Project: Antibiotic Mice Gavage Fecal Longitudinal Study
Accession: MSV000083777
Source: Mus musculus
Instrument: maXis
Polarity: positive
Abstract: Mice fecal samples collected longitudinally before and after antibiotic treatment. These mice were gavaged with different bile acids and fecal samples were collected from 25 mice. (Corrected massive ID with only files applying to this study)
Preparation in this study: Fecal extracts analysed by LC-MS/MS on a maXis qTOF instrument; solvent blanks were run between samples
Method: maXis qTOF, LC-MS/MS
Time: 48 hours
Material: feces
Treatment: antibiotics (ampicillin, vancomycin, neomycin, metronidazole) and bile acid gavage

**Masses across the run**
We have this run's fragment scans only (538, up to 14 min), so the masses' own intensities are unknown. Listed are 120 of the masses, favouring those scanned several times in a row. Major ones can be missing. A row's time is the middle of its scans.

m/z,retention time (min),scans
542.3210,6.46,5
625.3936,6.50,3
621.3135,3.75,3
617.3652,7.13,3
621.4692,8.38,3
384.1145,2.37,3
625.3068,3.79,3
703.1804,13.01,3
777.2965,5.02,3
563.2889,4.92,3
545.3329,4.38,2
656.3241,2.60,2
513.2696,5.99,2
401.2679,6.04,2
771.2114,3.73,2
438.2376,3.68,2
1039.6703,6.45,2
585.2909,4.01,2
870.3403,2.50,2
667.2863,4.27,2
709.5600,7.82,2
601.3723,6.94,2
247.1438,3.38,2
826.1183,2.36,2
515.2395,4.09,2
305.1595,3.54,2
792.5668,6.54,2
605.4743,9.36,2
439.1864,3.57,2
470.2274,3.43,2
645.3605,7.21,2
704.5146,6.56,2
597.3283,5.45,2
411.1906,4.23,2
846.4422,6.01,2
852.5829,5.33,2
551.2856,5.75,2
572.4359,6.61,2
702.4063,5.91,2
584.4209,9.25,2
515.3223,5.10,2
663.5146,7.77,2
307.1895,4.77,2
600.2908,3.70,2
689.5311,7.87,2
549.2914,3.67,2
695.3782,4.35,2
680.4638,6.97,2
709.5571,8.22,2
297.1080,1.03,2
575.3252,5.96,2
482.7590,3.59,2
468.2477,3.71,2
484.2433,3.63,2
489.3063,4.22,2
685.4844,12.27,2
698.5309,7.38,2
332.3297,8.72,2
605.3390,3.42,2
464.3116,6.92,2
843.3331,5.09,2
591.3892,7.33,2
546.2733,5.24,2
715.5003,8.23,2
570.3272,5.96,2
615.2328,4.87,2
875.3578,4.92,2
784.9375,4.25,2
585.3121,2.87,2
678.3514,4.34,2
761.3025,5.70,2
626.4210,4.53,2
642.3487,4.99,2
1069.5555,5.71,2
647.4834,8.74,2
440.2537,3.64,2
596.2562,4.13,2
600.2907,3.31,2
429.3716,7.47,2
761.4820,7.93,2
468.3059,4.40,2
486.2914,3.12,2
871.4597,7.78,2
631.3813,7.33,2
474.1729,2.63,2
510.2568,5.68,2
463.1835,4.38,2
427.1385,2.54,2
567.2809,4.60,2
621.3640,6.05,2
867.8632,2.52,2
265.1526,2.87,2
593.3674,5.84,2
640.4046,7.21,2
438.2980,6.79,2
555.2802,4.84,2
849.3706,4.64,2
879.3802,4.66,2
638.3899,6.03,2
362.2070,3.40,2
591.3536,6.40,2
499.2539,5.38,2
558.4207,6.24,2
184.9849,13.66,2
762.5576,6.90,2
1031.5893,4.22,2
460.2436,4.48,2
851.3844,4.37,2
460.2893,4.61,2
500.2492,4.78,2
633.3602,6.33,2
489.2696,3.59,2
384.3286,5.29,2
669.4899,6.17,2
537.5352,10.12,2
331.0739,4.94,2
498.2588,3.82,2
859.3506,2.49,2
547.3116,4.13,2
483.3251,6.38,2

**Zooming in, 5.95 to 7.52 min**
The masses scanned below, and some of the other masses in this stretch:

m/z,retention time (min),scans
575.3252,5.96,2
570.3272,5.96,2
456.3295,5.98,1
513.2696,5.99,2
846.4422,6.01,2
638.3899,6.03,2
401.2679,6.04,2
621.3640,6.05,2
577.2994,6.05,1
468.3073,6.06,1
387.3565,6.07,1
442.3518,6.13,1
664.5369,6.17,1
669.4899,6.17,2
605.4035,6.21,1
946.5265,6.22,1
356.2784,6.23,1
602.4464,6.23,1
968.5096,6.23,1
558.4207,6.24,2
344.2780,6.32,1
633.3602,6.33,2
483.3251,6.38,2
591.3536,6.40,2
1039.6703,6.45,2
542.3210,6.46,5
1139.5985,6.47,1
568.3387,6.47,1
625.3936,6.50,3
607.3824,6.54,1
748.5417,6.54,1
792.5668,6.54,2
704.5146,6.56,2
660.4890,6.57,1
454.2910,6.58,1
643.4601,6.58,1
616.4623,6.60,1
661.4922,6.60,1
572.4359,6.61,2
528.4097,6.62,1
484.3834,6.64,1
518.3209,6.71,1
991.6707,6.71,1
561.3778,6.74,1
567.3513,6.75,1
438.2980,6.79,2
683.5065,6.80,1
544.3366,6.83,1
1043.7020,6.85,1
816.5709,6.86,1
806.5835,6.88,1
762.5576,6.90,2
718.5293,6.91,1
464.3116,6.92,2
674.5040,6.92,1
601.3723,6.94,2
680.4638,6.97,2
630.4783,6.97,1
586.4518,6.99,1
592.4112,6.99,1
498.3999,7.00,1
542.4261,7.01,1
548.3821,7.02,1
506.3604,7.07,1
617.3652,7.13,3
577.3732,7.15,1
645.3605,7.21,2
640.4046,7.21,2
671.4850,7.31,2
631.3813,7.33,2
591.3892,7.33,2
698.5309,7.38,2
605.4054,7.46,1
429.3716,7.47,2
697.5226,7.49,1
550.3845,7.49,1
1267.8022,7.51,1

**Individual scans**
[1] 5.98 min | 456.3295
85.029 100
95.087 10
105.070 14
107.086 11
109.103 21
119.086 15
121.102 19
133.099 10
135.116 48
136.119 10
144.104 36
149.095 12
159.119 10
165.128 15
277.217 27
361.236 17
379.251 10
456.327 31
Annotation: Best ion formula, uncertain: C25H46NO6+. A better scan would help confirm this.
Fragment ions:
  85.029 = C4H5O2+
  105.070 = C8H9+
  107.086 = C8H11+
  119.086 = C9H11+
  121.102 = C9H13+
  135.116 = C10H15+
  149.095 = C10H13O+
  165.128 = C11H17O+
  277.217 = C18H29O2+
  361.236 = C22H33O4+
  456.327 = C25H46NO6+ precursor

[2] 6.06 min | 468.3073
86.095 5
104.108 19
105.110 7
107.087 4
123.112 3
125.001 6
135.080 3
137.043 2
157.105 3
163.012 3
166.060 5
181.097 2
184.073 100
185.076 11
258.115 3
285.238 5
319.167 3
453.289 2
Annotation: Lipid: LPC 14:0 (C22H46NO7P, [M+H]+).
Fragment ions:
  184.073 = C5H15NO4P+

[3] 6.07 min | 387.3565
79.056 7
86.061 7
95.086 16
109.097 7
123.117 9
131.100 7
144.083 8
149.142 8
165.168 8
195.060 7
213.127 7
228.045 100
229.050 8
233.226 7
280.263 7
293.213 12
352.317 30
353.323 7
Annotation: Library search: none. No formula scored well. Small ions: 95.086 C7H11+, 86.061 C4H8NO+.

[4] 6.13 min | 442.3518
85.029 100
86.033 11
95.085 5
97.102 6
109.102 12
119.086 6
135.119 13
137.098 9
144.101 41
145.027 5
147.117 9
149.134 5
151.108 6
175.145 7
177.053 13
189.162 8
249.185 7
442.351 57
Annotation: Lipid: CAR 18:1;O (C25H47NO5, [M+H]+).
Fragment ions:
  85.029 = C4H5O2+
  95.085 = C7H11+
  119.086 = C9H11+
  144.101 = C7H14NO2+
  145.027 = C9H5O2+
  147.117 = C11H15+
  442.351 = C25H48NO5+ precursor

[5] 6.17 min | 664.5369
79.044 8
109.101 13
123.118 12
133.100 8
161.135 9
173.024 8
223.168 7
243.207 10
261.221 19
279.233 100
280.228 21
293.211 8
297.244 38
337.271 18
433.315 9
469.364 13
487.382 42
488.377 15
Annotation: Best ion formula, uncertain: C36H74NO9+. Another ion of the same compound would help confirm this.

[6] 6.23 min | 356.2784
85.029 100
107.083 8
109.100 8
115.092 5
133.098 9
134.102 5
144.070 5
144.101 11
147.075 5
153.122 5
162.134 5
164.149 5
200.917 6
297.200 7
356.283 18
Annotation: Composition C20H38NO4+; not identified further. A better scan would help confirm this.
Fragment ions:
  85.029 = C4H5O2+
  144.101 = C7H14NO2+

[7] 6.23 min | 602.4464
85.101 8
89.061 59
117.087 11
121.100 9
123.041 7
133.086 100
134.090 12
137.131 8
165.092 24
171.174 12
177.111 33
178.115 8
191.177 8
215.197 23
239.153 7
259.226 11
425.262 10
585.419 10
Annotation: Likely formula C29H60O11 ([M+NH4]+, ion C29H64NO11+).

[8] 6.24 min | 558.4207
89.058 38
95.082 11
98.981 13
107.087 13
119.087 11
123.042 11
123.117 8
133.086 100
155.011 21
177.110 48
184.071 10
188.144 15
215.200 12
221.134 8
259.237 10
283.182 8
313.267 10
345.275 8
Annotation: Composition C27H60NO10+; not identified further. A better scan would help confirm this.

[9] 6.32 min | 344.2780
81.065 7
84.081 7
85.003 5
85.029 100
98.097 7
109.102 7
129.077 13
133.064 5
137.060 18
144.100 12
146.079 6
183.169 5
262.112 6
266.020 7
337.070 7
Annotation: Composition C19H38NO4+; not identified further.
Fragment ions:
  84.081 = C5H10N+
  85.029 = C4H5O2+
  98.097 = C6H12N+
  133.064 = C9H9O+
  137.060 = C8H9O2+

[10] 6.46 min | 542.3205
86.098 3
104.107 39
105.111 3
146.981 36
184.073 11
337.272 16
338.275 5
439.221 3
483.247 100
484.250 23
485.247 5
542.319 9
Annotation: Likely formula C26H50NO7P ([M+Na]+, ion C26H50NNaO7P+).
Fragment ions:
  104.107 = C5H14NO+
  146.981 = C2H5NaO4P+
  337.272 = C21H37O3+
  483.247 = C23H41NaO7P+
  542.319 = C26H50NNaO7P+ precursor

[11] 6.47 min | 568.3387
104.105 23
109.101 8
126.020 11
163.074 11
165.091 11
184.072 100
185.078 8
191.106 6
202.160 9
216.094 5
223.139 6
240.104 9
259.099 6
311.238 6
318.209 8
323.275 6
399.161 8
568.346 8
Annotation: Likely the lipid LPC 22:6 (C30H50NO7P, [M+H]+).
Fragment ions:
  109.101 = C8H13+
  163.074 = C10H11O2+
  165.091 = C10H13O2+
  184.072 = C5H15NO4P+
  191.106 = C12H15O2+

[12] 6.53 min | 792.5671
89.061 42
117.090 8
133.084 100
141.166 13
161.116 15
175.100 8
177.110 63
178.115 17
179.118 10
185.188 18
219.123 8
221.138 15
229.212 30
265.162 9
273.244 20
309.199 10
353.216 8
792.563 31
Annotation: Composition C38H82NO15+; not identified further. A better scan would help confirm this. Some main peaks are unassigned, so the spectrum may be mixed.

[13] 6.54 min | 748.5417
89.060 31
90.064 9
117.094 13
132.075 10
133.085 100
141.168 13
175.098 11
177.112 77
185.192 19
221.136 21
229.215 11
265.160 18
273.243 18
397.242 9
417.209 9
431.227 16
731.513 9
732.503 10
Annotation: Best ion formula, uncertain: C36H78NO14+.
Fragment ions:
  89.060 = C4H9O2+
  133.085 = C6H13O3+
  175.098 = C11H13NO+•
  177.112 = C8H17O4+
  229.215 = C14H29O2+
  397.242 = C18H37O9+
  731.513 = C36H75O14+
Candidates for C36H74O14 [M+NH4]+, with the chance of each:
  22% CCCCCCCCCCOCCOCCOCCOCCOCCOCCOCCOCCOCCOCCOCCOCCOCCO
  78% other

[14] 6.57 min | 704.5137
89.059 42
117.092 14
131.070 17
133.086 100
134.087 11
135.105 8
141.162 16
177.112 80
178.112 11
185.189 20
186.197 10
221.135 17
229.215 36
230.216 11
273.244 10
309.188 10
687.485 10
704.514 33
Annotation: Tentatively CCCCCCCCCCOCCOCCOCCOCCOCCOCCOCCOCCOCCOCCOCCOCCO or a related isomer (C34H70O13, [M+NH4]+). Class: Organooxygen compounds.
Fragment ions:
  89.059 = C4H9O2+
  131.070 = C6H11O3+
  133.086 = C6H13O3+
  177.112 = C8H17O4+
  185.189 = C12H25O+
  229.215 = C14H29O2+
  273.244 = C19H31N+•
  704.514 = C34H74NO13+ precursor

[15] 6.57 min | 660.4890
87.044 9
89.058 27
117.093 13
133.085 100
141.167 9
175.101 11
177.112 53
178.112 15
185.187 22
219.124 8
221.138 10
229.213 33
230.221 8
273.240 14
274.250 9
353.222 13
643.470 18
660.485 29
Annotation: Likely formula C32H66O12 ([M+NH4]+, ion C32H70NO12+).

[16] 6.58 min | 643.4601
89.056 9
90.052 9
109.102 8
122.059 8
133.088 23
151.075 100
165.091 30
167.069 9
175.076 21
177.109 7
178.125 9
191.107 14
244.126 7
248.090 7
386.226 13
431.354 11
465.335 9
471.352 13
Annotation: Elutes with scan 15, and together they fit one molecule, C32H66O12, as [M+NH4]+ there and [M+H]+ here. So this ion is probably C32H67O12+.
Fragment ions:
  151.075 = C9H11O2+
  165.091 = C10H13O2+
  175.076 = C11H11O2+
  191.107 = C12H15O2+

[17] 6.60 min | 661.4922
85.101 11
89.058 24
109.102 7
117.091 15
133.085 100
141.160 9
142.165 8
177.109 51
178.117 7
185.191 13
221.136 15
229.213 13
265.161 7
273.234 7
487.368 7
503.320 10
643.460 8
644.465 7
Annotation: Best ion formula, uncertain: C32H70NO12+. The selected precursor is its M+1 isotope peak.

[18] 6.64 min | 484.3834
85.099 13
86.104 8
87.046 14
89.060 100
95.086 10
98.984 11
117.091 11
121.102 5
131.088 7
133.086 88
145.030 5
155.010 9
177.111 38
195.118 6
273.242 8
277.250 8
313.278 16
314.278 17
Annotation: Likely formula C24H50O8 ([M+NH4]+, ion C24H54NO8+).
Fragment ions:
  89.060 = C4H9O2+
  95.086 = C7H11+
  117.091 = C6H13O2+
  121.102 = C9H13+
  133.086 = C6H13O3+
  177.111 = C8H17O4+
Candidates for C24H50O8 [M+NH4]+, with the chance of each:
  32% CCCCCCCCCCOCCOCCOCCOCCOCCOCCOCCO
  3% OCCOCCOCCOCCCCCCCCCCCCOCCOCCOCCO
  65% other

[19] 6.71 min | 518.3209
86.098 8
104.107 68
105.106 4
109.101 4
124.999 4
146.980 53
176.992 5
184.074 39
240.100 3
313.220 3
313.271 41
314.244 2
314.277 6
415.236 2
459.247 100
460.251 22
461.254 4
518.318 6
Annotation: [M+Na]+ of LPC 16:0, C24H50NO7P.
Fragment ions:
  104.107 = C5H14NO+
  176.992 = C3H7NaO5P+
  459.247 = C21H41NaO7P+
  518.318 = C24H50NNaO7P+ precursor

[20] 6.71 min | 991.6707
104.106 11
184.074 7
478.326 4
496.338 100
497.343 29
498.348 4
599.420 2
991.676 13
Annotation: Comes out with scan 19, and the two masses fit one molecule, C24H50NO7P, as [M+Na]+ there and [2M+H]+ here. The ion is then C48H101N2O14P2+.
Fragment ions:
  496.338 = C24H51NO7P+
  991.676 = C48H101N2O14P2+ precursor

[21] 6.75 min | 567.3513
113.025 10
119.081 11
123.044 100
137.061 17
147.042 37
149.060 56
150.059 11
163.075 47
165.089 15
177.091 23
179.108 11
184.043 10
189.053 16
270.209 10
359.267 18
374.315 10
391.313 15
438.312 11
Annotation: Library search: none. No formula scored well. Small ions: 123.044 C7H7O2+, 119.081 C4H11N2O2+.

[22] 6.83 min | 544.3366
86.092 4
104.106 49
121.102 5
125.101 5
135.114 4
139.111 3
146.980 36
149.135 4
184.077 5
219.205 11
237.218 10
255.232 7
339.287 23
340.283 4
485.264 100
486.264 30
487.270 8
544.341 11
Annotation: Likely the lipid LPC 18:1 (C26H52NO7P, [M+Na]+). A better scan would help confirm this.
Fragment ions:
  121.102 = C9H13+
  237.218 = C14H30NaO+
  255.232 = C16H31O2+
  339.287 = C19H40NaO3+
  340.283 = C20H38NO3+
  485.264 = C23H43NaO7P+
  544.341 = C26H52NNaO7P+ precursor

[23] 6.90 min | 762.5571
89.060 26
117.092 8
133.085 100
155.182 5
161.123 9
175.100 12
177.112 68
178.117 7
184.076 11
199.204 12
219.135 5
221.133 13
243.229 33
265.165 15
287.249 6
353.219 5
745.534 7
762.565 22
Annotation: Likely formula C37H76O14 ([M+NH4]+, ion C37H80NO14+). A better scan would help confirm this.
Fragment ions:
  89.060 = C4H9O2+
  133.085 = C6H13O3+
  177.112 = C8H17O4+
  184.076 = C12H10NO+
  265.165 = C12H25O6+
Candidates for C37H76O14 [M+NH4]+, with the chance of each:
  15% CCCCCCCCCCCOCCOCCOCCOCCOCCOCCOCCOCCOCCOCCOCCOCCOCCO
  85% other

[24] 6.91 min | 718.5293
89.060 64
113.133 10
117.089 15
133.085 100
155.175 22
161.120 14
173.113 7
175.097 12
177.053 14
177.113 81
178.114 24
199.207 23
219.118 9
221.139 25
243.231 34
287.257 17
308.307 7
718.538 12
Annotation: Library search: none. No formula scored well. Small ions: 89.060 C4H9O2+.

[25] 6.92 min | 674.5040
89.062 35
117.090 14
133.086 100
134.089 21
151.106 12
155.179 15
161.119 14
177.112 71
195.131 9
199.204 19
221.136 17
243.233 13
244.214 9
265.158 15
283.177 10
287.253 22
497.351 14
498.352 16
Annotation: Likely formula C33H68O12 ([M+NH4]+, ion C33H72NO12+).
Fragment ions:
  133.086 = C6H13O3+
  155.179 = C11H23+
  161.119 = C11H15N+•
  177.112 = C8H17O4+
  265.158 = C19H21O+
Candidates for C33H68O12 [M+NH4]+, with the chance of each:
  14% CCCCCCCCCCCOCCOCCOCCOCCOCCOCCOCCOCCOCCOCCOCCO
  86% other

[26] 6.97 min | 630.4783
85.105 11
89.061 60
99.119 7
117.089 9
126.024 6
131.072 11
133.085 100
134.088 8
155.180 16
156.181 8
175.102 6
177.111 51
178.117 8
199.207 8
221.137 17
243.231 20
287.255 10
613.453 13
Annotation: Likely formula C31H64O11 ([M+NH4]+, ion C31H68NO11+). A better scan would help confirm this.
Fragment ions:
  133.085 = C6H13O3+
  177.111 = C8H17O4+
  243.231 = C15H31O2+
  613.453 = C31H65O11+
Candidates for C31H64O11 [M+NH4]+, with the chance of each:
  45% CCCCCCCCCCCOCCOCCOCCOCCOCCOCCOCCOCCOCCOCCO
  4% CCCCCC(CCCCC)OCCOCCOCCOCCOCCOCCOCCOCCOCCOCCO
  3% CCCCCCOCCOCCOCCOCCOCCOCCOCCOCCOCCOCCOCCCCC
  48% other

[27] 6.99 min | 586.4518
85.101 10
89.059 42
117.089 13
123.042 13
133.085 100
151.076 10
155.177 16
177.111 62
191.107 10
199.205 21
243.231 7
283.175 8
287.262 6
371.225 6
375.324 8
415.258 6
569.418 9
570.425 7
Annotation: Likely formula C29H60O10 ([M+NH4]+, ion C29H64NO10+).
Fragment ions:
  85.101 = C6H13+
  89.059 = C4H9O2+
  133.085 = C6H13O3+
  151.076 = C9H11O2+
  177.111 = C8H17O4+
  191.107 = C12H15O2+
  199.205 = C13H27O+
  243.231 = C15H31O2+
  283.175 = C12H27O7+
Candidates for C29H60O10 [M+NH4]+, with the chance of each:
  43% CCCCCCCCCCCOCCOCCOCCOCCOCCOCCOCCOCCOCCO
  4% CCCCCCCCCCCCCOCOCOCCOCCOCCOCCOCCOCCOCCO
  53% other

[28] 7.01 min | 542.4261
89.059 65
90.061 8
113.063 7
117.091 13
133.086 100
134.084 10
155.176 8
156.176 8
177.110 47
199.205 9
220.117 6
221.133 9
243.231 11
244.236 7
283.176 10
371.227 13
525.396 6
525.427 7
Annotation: Tentatively CCCCCCCCCCCOCCOCCOCCOCCOCCOCCOCCOCCO or a related isomer (C27H56O9, [M+NH4]+).
Fragment ions:
  89.059 = C4H9O2+
  117.091 = C6H13O2+
  133.086 = C6H13O3+
  199.205 = C13H27O+
  220.117 = C9H18NO5+
  243.231 = C15H31O2+
  283.176 = C15H25NO4+•
  371.227 = C16H35O9+
Candidates for C27H56O9 [M+NH4]+, with the chance of each:
  44% CCCCCCCCCCCOCCOCCOCCOCCOCCOCCOCCOCCO
  56% other

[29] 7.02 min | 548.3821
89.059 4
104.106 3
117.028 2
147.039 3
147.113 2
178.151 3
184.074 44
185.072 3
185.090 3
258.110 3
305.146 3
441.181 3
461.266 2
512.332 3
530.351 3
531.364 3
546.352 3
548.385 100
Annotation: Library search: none. No formula scored well. Small ions: 104.106 C5H14NO+, 89.059 C4H9O2+.

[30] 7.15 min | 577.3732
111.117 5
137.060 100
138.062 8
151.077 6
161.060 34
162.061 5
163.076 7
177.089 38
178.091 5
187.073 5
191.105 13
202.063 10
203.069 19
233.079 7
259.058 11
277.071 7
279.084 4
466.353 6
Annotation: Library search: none. No formula scored well. Small ions: 137.060 C8H9O2+, 111.117 C8H15+.

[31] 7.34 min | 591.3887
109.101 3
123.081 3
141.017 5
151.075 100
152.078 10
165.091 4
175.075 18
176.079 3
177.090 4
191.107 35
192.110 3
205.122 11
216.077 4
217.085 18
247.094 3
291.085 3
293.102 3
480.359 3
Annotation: Composition C34H55O8+; not identified further.
Fragment ions:
  141.017 = C6H5O4+
  151.075 = C9H11O2+
  175.075 = C11H11O2+
  191.107 = C12H15O2+
  205.122 = C13H17O2+
  217.085 = C13H13O3+

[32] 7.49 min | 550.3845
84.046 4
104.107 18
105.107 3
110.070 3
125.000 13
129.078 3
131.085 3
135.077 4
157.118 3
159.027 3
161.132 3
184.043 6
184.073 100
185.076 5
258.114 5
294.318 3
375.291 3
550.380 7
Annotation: Lipid: LPC 20:1 (C28H56NO7P, [M+H]+). Double-bond position and branching are not determined.
Fragment ions:
  104.107 = C5H14NO+
  125.000 = C2H6O4P+
  184.073 = C5H15NO4P+
  550.380 = C28H57NO7P+ precursor

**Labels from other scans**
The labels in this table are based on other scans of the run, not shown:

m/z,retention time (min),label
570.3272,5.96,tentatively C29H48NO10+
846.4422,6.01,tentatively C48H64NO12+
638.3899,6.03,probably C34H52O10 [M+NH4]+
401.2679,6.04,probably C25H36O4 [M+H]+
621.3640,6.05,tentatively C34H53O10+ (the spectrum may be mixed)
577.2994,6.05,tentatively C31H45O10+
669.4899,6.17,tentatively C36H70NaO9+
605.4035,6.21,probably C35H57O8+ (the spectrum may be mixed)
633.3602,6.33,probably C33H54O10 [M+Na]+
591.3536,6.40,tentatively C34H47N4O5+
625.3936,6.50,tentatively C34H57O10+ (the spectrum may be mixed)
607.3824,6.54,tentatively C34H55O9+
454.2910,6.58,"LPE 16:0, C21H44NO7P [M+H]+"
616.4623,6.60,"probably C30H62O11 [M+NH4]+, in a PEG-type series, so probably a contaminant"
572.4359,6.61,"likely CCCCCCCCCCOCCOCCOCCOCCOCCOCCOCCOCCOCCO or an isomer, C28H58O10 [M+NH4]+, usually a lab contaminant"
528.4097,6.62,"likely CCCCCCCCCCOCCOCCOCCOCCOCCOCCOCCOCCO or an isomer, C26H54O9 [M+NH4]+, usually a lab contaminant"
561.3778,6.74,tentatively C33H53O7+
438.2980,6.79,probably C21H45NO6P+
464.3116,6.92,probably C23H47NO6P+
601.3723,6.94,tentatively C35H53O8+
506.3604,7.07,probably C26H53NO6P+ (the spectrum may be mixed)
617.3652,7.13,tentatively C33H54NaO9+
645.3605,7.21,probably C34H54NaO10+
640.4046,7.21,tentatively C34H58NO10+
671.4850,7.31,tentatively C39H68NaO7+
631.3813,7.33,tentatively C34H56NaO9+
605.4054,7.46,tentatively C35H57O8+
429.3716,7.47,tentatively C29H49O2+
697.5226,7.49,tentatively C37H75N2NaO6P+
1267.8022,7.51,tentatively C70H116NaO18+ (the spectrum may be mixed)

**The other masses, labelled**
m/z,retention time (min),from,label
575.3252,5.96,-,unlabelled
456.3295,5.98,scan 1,tentatively C25H46NO6+
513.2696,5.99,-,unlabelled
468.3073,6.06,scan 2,"LPC 14:0, C22H46NO7P [M+H]+"
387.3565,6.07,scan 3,unlabelled
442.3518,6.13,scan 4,"CAR 18:1;O, C25H47NO5 [M+H]+"
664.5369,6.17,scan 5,tentatively C36H74NO9+
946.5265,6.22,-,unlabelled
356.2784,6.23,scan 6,probably C20H38NO4+
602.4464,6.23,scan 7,probably C29H60O11 [M+NH4]+
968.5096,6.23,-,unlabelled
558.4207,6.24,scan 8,probably C27H60NO10+
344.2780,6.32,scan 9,C19H38NO4+
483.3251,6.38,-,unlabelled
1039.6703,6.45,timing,probably [2M+H]+ of the molecule that gives 542.3210 (C26H50NO7P)
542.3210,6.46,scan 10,probably C26H50NO7P [M+Na]+
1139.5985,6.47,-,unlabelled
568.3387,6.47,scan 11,"likely LPC 22:6, C30H50NO7P [M+H]+"
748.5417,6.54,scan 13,"tentatively C36H78NO14+, in a PEG-type series, so probably a contaminant"
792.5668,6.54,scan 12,"probably C38H82NO15+ (the spectrum may be mixed), in a PEG-type series, so probably a contaminant"
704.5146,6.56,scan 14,"tentatively CCCCCCCCCCOCCOCCOCCOCCOCCOCCOCCOCCOCCOCCOCCOCCO or an isomer, C34H70O13 [M+NH4]+, usually a lab contaminant"
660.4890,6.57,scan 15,"probably C32H66O12 [M+NH4]+, in a PEG-type series, so probably a contaminant"
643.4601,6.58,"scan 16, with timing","probably [M+H]+ of the molecule that gives 660.4890 (C32H66O12), in a PEG-type series, so probably a contaminant"
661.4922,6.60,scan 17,perhaps an isotope peak of C32H70NO12+
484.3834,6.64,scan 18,"probably C24H50O8 [M+NH4]+, in a PEG-type series, so probably a contaminant"
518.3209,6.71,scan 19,"LPC 16:0, C24H50NO7P [M+Na]+"
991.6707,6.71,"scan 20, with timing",probably [2M+H]+ of the molecule that gives 518.3209 (LPC 16:0)
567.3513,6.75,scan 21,unlabelled
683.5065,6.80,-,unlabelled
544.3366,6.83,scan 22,"likely LPC 18:1, C26H52NO7P [M+Na]+"
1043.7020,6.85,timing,probably [2M+H]+ of the molecule that gives 544.3366 (likely LPC 18:1)
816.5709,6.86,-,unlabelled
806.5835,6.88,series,"probably a PEG-type polymer or detergent, in a series with steps of C2H4O"
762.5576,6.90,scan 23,"probably C37H76O14 [M+NH4]+, in a PEG-type series, so probably a contaminant"
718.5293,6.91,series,"probably a PEG-type polymer or detergent, in a series with steps of C2H4O"
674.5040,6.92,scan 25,"probably C33H68O12 [M+NH4]+, in a PEG-type series, so probably a contaminant"
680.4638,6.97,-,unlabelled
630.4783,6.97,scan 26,"probably C31H64O11 [M+NH4]+, in a PEG-type series, so probably a contaminant"
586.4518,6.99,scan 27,"probably C29H60O10 [M+NH4]+, in a PEG-type series, so probably a contaminant"
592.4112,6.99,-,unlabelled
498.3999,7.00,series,"probably a PEG-type polymer or detergent, in a series with steps of C2H4O"
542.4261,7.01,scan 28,"tentatively CCCCCCCCCCCOCCOCCOCCOCCOCCOCCOCCOCCO or an isomer, C27H56O9 [M+NH4]+, usually a lab contaminant"
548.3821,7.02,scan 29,unlabelled
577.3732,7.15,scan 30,unlabelled
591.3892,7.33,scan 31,C34H55O8+
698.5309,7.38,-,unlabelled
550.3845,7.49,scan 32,"LPC 20:1, C28H56NO7P [M+H]+"

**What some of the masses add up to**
- At 6.46 min, 2 masses probably come from one molecule, C26H50NO7P: 542.3210 [M+Na]+ and 1039.6703 [2M+H]+.
- At 6.57 min, 2 masses probably come from one molecule, C32H66O12, in a PEG-type series, so probably a contaminant: 660.4890 [M+NH4]+ and 643.4601 [M+H]+.
- At 6.71 min, 2 masses probably come from one molecule, LPC 16:0 (C24H50NO7P): 518.3209 [M+Na]+ and 991.6707 [2M+H]+.
- At 6.83 min, 2 masses probably come from one molecule, likely LPC 18:1 (C26H52NO7P): 544.3366 [M+Na]+ and 1043.7020 [2M+H]+.